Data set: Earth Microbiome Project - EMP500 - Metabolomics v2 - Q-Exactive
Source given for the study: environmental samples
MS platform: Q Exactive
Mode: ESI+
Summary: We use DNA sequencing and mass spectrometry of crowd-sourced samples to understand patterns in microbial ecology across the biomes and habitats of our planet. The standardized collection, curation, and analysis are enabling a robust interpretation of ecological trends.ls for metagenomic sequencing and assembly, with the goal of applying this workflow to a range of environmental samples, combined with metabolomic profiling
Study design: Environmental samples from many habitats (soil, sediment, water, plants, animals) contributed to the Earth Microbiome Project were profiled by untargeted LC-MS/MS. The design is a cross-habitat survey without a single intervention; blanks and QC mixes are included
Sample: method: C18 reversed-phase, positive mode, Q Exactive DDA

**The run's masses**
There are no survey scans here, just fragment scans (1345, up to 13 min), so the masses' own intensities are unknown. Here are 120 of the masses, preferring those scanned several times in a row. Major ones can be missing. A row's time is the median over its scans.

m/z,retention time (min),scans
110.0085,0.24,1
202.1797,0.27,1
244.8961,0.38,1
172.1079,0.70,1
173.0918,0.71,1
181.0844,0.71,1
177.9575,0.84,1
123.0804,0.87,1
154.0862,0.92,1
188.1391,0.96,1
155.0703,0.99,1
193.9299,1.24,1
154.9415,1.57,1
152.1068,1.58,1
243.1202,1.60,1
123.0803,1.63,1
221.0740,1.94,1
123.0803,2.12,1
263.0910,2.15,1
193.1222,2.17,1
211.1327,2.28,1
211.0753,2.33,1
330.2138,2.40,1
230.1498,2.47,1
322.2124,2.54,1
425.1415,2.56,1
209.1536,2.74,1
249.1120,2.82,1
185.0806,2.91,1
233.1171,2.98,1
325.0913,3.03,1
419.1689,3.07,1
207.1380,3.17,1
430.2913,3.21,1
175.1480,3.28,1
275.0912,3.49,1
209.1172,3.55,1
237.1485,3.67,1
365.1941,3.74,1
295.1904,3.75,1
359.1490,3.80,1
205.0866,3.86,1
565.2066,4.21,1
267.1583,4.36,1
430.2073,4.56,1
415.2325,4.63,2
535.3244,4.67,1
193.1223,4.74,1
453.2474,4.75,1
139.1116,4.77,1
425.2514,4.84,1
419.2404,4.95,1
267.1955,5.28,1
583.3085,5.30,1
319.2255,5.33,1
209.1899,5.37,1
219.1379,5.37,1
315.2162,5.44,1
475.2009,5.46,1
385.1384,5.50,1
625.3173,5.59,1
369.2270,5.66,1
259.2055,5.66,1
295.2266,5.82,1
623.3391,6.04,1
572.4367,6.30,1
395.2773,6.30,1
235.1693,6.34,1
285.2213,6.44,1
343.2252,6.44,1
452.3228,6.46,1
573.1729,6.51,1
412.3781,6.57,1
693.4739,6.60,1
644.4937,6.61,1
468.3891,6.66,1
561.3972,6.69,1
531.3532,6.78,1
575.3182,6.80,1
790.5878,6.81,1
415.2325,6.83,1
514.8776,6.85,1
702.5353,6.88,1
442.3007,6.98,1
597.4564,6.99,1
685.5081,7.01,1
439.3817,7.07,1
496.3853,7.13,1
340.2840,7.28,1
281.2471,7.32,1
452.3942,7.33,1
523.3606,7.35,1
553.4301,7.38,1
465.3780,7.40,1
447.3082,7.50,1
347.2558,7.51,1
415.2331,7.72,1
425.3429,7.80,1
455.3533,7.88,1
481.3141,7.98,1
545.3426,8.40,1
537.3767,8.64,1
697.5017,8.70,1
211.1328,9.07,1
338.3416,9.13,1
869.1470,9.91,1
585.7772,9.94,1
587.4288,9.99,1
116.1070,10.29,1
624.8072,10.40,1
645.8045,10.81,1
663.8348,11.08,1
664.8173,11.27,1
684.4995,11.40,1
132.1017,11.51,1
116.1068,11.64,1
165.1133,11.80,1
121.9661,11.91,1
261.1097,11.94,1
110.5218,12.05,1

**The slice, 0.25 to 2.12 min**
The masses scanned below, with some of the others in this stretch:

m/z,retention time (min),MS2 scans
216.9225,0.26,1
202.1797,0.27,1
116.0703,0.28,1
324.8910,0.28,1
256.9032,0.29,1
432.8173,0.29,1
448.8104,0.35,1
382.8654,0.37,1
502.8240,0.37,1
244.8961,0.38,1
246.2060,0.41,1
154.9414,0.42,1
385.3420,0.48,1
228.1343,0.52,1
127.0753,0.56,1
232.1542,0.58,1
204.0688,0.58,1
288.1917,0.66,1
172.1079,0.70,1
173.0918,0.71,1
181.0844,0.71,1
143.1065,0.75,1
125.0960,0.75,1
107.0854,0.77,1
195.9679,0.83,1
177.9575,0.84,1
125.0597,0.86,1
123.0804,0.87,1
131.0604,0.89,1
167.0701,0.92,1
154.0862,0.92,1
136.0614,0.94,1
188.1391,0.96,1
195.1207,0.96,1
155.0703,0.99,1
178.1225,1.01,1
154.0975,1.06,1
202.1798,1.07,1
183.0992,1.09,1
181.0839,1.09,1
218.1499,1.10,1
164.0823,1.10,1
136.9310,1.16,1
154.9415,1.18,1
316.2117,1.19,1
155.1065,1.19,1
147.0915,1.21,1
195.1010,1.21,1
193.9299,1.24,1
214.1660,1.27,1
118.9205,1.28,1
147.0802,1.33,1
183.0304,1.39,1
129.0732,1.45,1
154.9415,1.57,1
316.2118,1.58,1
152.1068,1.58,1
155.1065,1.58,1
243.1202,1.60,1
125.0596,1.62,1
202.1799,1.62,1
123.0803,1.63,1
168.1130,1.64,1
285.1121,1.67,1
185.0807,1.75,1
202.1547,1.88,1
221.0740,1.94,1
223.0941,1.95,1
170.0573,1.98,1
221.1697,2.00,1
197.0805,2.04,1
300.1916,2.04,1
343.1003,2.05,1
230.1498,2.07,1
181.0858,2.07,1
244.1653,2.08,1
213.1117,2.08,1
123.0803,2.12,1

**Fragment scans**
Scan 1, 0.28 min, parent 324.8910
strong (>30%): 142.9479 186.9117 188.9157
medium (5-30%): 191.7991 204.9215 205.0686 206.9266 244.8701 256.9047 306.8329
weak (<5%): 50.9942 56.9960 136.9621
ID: Likely inorganic or metal-containing ion.

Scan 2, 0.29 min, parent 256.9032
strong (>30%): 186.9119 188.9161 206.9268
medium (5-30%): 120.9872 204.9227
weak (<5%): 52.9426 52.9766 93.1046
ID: Likely inorganic or metal-containing ion.

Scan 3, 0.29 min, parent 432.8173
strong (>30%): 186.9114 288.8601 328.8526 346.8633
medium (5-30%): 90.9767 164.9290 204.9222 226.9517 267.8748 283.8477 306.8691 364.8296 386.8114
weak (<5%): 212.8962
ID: Likely inorganic or metal-containing ion.

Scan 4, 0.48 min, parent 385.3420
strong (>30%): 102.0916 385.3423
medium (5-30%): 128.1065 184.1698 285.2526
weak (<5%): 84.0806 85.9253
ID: C22H45N2O3+; most likely C22H44N2O3 as [M+H]+. No structure assigned.
Peaks: 84.0806 C5H10N+; 102.0916 C5H12NO+; 128.1065 C7H14NO+; 184.1698 C11H22NO+; 285.2526 C16H33N2O2+; 385.3423 precursor

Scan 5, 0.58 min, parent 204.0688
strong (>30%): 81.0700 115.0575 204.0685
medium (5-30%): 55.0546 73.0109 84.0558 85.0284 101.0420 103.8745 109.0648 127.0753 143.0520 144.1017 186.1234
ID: Ion formula C8H14NO3S+; adduct and structure open.
Peaks: 55.0546 C4H7+; 73.0109 C3H5S+; 81.0700 C6H9+; 85.0284 C4H5O2+; 101.0420 C5H9S+; 109.0648 C7H9O+ (loss of CH5NO2S); 115.0575 C6H11S+ (loss of C2H3NO3); 127.0753 C7H11O2+ (loss of CH3NOS); 143.0520 C7H11OS+ (loss of CH3NO2); 144.1017 C7H14NO2+ (loss of COS); 204.0685 precursor

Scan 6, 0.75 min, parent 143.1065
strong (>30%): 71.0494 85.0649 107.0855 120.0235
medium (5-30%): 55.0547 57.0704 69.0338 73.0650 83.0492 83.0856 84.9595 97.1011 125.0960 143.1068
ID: C8H15O2+; most likely C8H14O2 as [M+H]+. No structure assigned.
Peaks: 55.0547 C4H7+ (loss of C4H8O2); 57.0704 C4H9+ (loss of C4H6O2); 69.0338 C4H5O+ (loss of C4H10O); 71.0494 C4H7O+ (loss of C4H8O); 73.0650 C4H9O+ (loss of C4H6O); 83.0492 C5H7O+ (loss of C3H8O); 83.0856 C6H11+ (loss of C2H4O2); 85.0649 C5H9O+ (loss of C3H6O); 97.1011 C7H13+ (loss of CH2O2); 107.0855 C8H11+ (loss of 2 H2O); 125.0960 C8H13O+ (loss of H2O); 143.1068 precursor

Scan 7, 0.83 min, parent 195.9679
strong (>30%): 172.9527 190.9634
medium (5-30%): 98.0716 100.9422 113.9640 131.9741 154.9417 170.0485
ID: Likely inorganic or metal-containing ion.

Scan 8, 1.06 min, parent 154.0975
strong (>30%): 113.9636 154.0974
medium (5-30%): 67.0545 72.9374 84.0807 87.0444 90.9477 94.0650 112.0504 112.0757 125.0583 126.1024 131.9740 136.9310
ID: C7H12N3O+; most likely C7H11N3O as [M+H]+. No structure assigned.

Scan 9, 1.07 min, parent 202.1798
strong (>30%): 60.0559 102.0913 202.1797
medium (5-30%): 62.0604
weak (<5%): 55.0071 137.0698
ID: Likely 4-Hydroxy-1-(2-hydroxyethyl)-2,2,6,6-tetramethylpiperidine, CC1(C)CC(O)CC(C)(C)N1CCO (C11H23NO2, [M+H]+).
Peaks: 62.0604 C2H8NO+; 102.0913 C5H12NO+; 202.1797 precursor
Structure candidates for C11H23NO2 [M+H]+, most likely first: 4-Hydroxy-1-(2-hydroxyethyl)-2,2,6,6-tetramethylpiperidine, CC1(C)CC(O)CC(C)(C)N1CCO, p=0.75; 1-(methoxymethyl)-2,2,6,6-tetramethylpiperidin-4-ol, COCN1C(C)(C)CC(O)CC1(C)C, p=0.04; something else, p=0.21

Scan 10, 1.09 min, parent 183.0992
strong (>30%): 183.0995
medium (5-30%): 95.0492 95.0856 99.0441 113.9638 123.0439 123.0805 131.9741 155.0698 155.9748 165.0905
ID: Best ion formula, uncertain: C8H16NaO3+. Another ion of the same compound would help confirm this.

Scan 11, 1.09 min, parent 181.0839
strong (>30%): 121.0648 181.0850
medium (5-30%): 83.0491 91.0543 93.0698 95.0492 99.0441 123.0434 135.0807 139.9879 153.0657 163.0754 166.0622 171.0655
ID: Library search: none. No formula scored well. Small ions: 153.0657 C7H9N2O2+, 99.0441 C5H7O2+, 93.0698 C7H9+, 83.0491 C5H7O+.

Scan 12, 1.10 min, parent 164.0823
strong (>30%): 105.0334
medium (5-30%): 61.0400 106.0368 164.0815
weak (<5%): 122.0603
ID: C8H10N3O+; most likely C8H9N3O as [M+H]+. No structure assigned.
Peaks: 105.0334 C7H5O+ (loss of CH5N3); 122.0603 C7H8NO+ (loss of CH2N2); 164.0815 precursor
Structure candidates for C8H9N3O [M+H]+, most likely first: N-(diaminomethylidene)benzamide, NC(N)=NC(=O)c1ccccc1, p=0.48; something else, p=0.52

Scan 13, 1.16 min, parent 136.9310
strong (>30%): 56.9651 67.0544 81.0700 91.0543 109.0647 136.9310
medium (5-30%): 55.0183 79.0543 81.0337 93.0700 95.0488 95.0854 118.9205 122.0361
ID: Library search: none. No formula scored well. Precursor loses H2O to 118.9205, HPO3 to 56.9651.

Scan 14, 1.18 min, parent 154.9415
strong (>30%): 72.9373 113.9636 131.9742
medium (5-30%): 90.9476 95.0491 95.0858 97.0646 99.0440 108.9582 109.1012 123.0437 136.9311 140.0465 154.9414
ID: Likely inorganic or metal-containing ion. This scan alone may not settle the call.

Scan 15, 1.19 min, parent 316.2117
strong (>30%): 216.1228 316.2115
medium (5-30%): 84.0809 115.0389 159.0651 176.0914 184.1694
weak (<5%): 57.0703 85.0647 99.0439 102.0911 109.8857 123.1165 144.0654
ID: [M+H]+ of C16H29NO5; best candidate, uncertain: COC(=O)CCC(=O)OCCN1C(C)(C)CC(O)CC1(C)C.
Peaks: 84.0809 C5H10N+; 85.0647 C5H9O+; 99.0439 C5H7O2+; 115.0389 C5H7O3+; 123.1165 C9H15+; 159.0651 C7H11O4+; 176.0914 C7H14NO4+; 184.1694 C11H22NO+; 216.1228 C10H18NO4+; 316.2115 precursor
Structure candidates for C16H29NO5 [M+H]+, most likely first: COC(=O)CCC(=O)OCCN1C(C)(C)CC(O)CC1(C)C, p=0.65; C=C(CC(=O)OC)OOCCN1C(C)(C)CC(O)CC1(C)C, p=0.06; COC(=O)CCC(=O)OCCN1C(C)(C)CCC(O)C1(C)C, p=0.03; something else, p=0.26

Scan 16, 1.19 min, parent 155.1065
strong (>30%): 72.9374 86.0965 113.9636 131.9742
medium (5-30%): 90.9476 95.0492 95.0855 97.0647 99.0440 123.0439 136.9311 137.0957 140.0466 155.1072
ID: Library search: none. No formula scored well. Precursor loses C4H8 to 99.0440, C2H4O2 to 95.0855. Small ions: 137.0957 C9H13O+, 99.0440 C5H7O2+, 97.0647 C6H9O+, 95.0855 C7H11+, 95.0492 C6H7O+, 86.0965 C5H12N+.

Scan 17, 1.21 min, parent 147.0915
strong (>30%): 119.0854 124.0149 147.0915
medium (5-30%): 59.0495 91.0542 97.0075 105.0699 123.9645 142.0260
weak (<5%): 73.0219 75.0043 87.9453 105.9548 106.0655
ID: Best ion formula, uncertain: C9H11N2+. Another ion of the same compound would help confirm this.

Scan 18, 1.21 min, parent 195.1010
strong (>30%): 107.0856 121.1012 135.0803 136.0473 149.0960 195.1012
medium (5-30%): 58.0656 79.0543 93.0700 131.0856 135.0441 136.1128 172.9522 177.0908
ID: C11H15O3+; most likely C11H14O3 as [M+H]+. No structure assigned.
Peaks: 79.0543 C6H7+; 93.0700 C7H9+; 107.0856 C8H11+ (loss of C3H4O3); 121.1012 C9H13+ (loss of C2H2O3); 131.0856 C10H11+ (loss of CH2O2 + H2O); 135.0441 C8H7O2+ (loss of C3H8O); 135.0803 C9H11O+ (loss of C2H4O2); 149.0960 C10H13O+ (loss of CH2O2); 177.0908 C11H13O2+ (loss of H2O); 195.1012 precursor
Structure candidates for C11H14O3 [M+H]+, most likely first: Galiellalactone, CC1C=C2C(=O)OC3CCC(C1)C23O, p=0.18; Dehydrololiolide, (R)-, CC1(C)CC(=O)CC2(C)OC(=O)C=C12, p=0.06; 4a,5-dimethyl-4,5,6,7-tetrahydroisochromene-1,3-dione, CC1CCC=C2C(=O)OC(=O)CC21C, p=0.04; 8-methyl-2-oxatricyclo[6.3.0.01,5]undecane-3,9-dione, CC12CCC3CC(=O)OC31CCC2=O, p=0.03; something else, p=0.69

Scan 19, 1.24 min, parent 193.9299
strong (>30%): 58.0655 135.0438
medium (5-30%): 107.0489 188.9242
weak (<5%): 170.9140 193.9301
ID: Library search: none. No formula scored well.

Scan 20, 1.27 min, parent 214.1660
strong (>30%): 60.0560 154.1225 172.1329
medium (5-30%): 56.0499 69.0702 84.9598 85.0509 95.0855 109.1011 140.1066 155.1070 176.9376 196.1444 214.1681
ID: Best ion formula, uncertain: C9H20N5O+.

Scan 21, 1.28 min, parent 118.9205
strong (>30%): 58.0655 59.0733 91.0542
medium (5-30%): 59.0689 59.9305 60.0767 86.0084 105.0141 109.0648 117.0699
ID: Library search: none. No formula scored well.

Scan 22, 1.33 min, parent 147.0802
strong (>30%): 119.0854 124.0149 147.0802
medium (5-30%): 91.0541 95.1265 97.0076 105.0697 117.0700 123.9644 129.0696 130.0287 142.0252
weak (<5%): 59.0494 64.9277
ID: Ion formula C10H11O+; adduct and structure open. This scan alone may not settle the call.
Peaks: 91.0541 C7H7+ (loss of C3H4O); 105.0697 C8H9+ (loss of C2H2O); 117.0700 C9H9+ (loss of CH2O); 119.0854 C9H11+ (loss of CO); 129.0696 C10H9+ (loss of H2O); 147.0802 precursor

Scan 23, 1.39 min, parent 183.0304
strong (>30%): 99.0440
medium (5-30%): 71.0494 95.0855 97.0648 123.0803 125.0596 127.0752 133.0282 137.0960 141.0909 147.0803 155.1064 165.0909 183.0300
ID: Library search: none. No formula scored well.

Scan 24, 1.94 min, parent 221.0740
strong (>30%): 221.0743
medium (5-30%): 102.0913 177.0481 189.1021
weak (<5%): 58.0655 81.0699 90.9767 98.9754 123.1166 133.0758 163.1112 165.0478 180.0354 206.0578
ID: Best ion formula, uncertain: C11H13N2OS+.
Peaks: 58.0655 C3H8N+; 81.0699 C6H9+; 133.0758 C8H9N2+ (loss of C3H4OS); 165.0478 C8H9N2S+ (loss of C3H4O); 177.0481 C9H9N2S+ (loss of C2H4O); 180.0354 C8H8N2OS+•; 189.1021 C11H13N2O+ (loss of S); 221.0743 precursor

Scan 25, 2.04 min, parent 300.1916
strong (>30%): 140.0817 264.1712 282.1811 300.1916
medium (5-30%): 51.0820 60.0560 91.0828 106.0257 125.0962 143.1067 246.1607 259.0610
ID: Ion formula C14H26N3O4+; adduct and structure open.
Peaks: 125.0962 C8H13O+; 140.0817 C6H10N3O+; 143.1067 C8H15O2+; 246.1607 C14H20N3O+ (loss of 3 H2O); 264.1712 C14H22N3O2+ (loss of 2 H2O); 282.1811 C14H24N3O3+ (loss of H2O); 300.1916 precursor

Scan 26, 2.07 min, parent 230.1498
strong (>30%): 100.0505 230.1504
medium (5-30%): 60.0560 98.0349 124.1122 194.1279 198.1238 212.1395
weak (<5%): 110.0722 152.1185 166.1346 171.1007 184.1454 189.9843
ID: Ion formula C10H20N3O3+; adduct and structure open.
Peaks: 98.0349 C3H4N3O+; 100.0505 C3H6N3O+; 124.1122 C8H14N+; 194.1279 C10H16N3O+ (loss of 2 H2O); 198.1238 C9H16N3O2+ (loss of CH4O); 212.1395 C10H18N3O2+ (loss of H2O); 230.1504 precursor

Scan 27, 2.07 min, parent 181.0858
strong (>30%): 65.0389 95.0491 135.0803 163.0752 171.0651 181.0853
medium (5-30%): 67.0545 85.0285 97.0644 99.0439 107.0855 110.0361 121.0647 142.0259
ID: Ion formula C10H13O3+; adduct and structure open.
Peaks: 65.0389 C5H5+; 67.0545 C5H7+; 85.0285 C4H5O2+ (loss of C6H8O); 95.0491 C6H7O+ (loss of C4H6O2); 97.0644 C6H9O+ (loss of C4H4O2); 99.0439 C5H7O2+ (loss of C5H6O); 107.0855 C8H11+ (loss of C2H2O3); 110.0361 C6H6O2+•; 121.0647 C8H9O+ (loss of C2H4O2); 135.0803 C9H11O+ (loss of CH2O2); 163.0752 C10H11O2+ (loss of H2O); 181.0853 precursor

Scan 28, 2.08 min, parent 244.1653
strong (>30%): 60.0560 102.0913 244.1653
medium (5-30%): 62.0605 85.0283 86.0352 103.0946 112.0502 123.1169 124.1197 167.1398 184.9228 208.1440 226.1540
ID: C11H22N3O3+; most likely C11H21N3O3 as [M+H]+. No structure assigned.
Peaks: 85.0283 C4H5O2+; 102.0913 C5H12NO+; 112.0502 C4H6N3O+; 123.1169 C9H15+; 208.1440 C11H18N3O+ (loss of 2 H2O); 226.1540 C11H20N3O2+ (loss of H2O); 244.1653 precursor
Structure candidates for C11H21N3O3 [M+H]+, most likely first: CC(C)(O)CCCC(C(=O)O)C1CNC(=N)N1, p=0.10; something else, p=0.90

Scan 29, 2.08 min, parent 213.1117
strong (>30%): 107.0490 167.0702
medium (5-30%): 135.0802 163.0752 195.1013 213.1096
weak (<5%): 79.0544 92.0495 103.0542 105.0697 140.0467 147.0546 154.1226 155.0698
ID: Ion formula C11H17O4+; adduct and structure open. Class: Phenols.
Peaks: 107.0490 C7H7O+; 135.0802 C9H11O+ (loss of C2H6O3); 163.0752 C10H11O2+; 167.0702 C9H11O3+ (loss of C2H6O); 195.1013 C11H15O3+ (loss of H2O); 213.1096 precursor

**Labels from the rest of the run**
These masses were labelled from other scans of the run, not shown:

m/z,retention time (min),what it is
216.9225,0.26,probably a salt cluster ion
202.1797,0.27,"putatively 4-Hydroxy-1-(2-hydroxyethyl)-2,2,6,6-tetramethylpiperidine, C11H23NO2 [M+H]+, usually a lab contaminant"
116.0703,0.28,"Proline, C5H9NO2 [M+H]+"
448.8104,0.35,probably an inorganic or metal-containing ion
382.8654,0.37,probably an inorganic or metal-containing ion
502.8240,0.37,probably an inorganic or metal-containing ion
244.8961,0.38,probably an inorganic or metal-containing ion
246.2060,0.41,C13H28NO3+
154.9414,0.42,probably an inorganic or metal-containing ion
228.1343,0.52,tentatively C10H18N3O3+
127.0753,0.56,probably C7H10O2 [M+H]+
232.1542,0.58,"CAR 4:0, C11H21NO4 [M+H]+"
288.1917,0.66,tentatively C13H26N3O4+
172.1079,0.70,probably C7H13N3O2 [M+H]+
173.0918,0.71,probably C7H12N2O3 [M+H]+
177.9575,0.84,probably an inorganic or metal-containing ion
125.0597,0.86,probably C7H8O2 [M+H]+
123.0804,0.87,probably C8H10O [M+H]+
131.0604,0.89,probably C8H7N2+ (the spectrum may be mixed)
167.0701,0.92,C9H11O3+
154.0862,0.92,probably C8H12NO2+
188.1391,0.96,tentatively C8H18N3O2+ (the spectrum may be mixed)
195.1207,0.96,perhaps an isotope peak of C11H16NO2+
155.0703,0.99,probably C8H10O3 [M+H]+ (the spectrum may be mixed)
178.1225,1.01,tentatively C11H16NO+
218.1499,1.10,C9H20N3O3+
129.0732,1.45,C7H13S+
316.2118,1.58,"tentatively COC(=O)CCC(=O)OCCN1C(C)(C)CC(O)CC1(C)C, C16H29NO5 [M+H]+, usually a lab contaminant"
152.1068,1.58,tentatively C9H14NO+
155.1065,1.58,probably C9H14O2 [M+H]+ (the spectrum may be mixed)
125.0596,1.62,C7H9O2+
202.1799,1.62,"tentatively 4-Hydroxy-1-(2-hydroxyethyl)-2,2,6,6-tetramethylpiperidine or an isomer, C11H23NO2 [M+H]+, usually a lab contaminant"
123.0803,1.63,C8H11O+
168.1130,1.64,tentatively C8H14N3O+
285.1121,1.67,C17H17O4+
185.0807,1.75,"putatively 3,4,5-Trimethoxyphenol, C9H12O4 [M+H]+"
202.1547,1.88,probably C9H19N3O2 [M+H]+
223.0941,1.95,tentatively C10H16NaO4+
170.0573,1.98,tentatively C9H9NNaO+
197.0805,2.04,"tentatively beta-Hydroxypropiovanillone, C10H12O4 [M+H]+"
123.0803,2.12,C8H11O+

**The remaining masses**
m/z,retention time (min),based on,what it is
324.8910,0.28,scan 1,probably an inorganic or metal-containing ion
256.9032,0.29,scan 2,probably an inorganic or metal-containing ion
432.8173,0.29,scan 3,probably an inorganic or metal-containing ion
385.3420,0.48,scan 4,probably C22H44N2O3 [M+H]+
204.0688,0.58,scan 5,C8H14NO3S+
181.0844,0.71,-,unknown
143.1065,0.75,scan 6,probably C8H14O2 [M+H]+
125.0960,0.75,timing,probably [M+H-H2O]+ of the molecule that gives 143.1065 (C8H14O2)
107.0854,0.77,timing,probably [M+H-2H2O]+ of the molecule that gives 143.1065 (C8H14O2)
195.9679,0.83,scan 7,probably an inorganic or metal-containing ion
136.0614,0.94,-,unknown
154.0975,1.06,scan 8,probably C7H11N3O [M+H]+
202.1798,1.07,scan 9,"likely 4-Hydroxy-1-(2-hydroxyethyl)-2,2,6,6-tetramethylpiperidine, C11H23NO2 [M+H]+, usually a lab contaminant"
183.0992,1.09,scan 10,tentatively C8H16NaO3+
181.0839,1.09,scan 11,unknown
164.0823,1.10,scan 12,probably C8H9N3O [M+H]+
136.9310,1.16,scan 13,unknown
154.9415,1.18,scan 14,probably an inorganic or metal-containing ion
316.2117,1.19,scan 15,"tentatively COC(=O)CCC(=O)OCCN1C(C)(C)CC(O)CC1(C)C, C16H29NO5 [M+H]+, usually a lab contaminant"
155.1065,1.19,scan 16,unknown
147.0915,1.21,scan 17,tentatively C9H11N2+
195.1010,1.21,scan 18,probably C11H14O3 [M+H]+
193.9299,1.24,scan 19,unknown
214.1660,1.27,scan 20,tentatively C9H20N5O+
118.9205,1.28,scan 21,unknown
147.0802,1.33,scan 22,probably C10H11O+
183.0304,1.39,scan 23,unknown
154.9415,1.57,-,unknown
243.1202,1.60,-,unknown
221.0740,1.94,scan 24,tentatively C11H13N2OS+
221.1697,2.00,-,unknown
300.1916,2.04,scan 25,C14H26N3O4+
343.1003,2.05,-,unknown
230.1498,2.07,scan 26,C10H20N3O3+
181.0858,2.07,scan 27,C10H13O3+
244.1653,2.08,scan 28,probably C11H21N3O3 [M+H]+
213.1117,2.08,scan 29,C11H17O4+

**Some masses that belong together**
- At 0.75 min, 3 masses probably come from one molecule, C8H14O2: 143.1065 [M+H]+, 125.0960 [M+H-H2O]+ and 107.0854 [M+H-2H2O]+.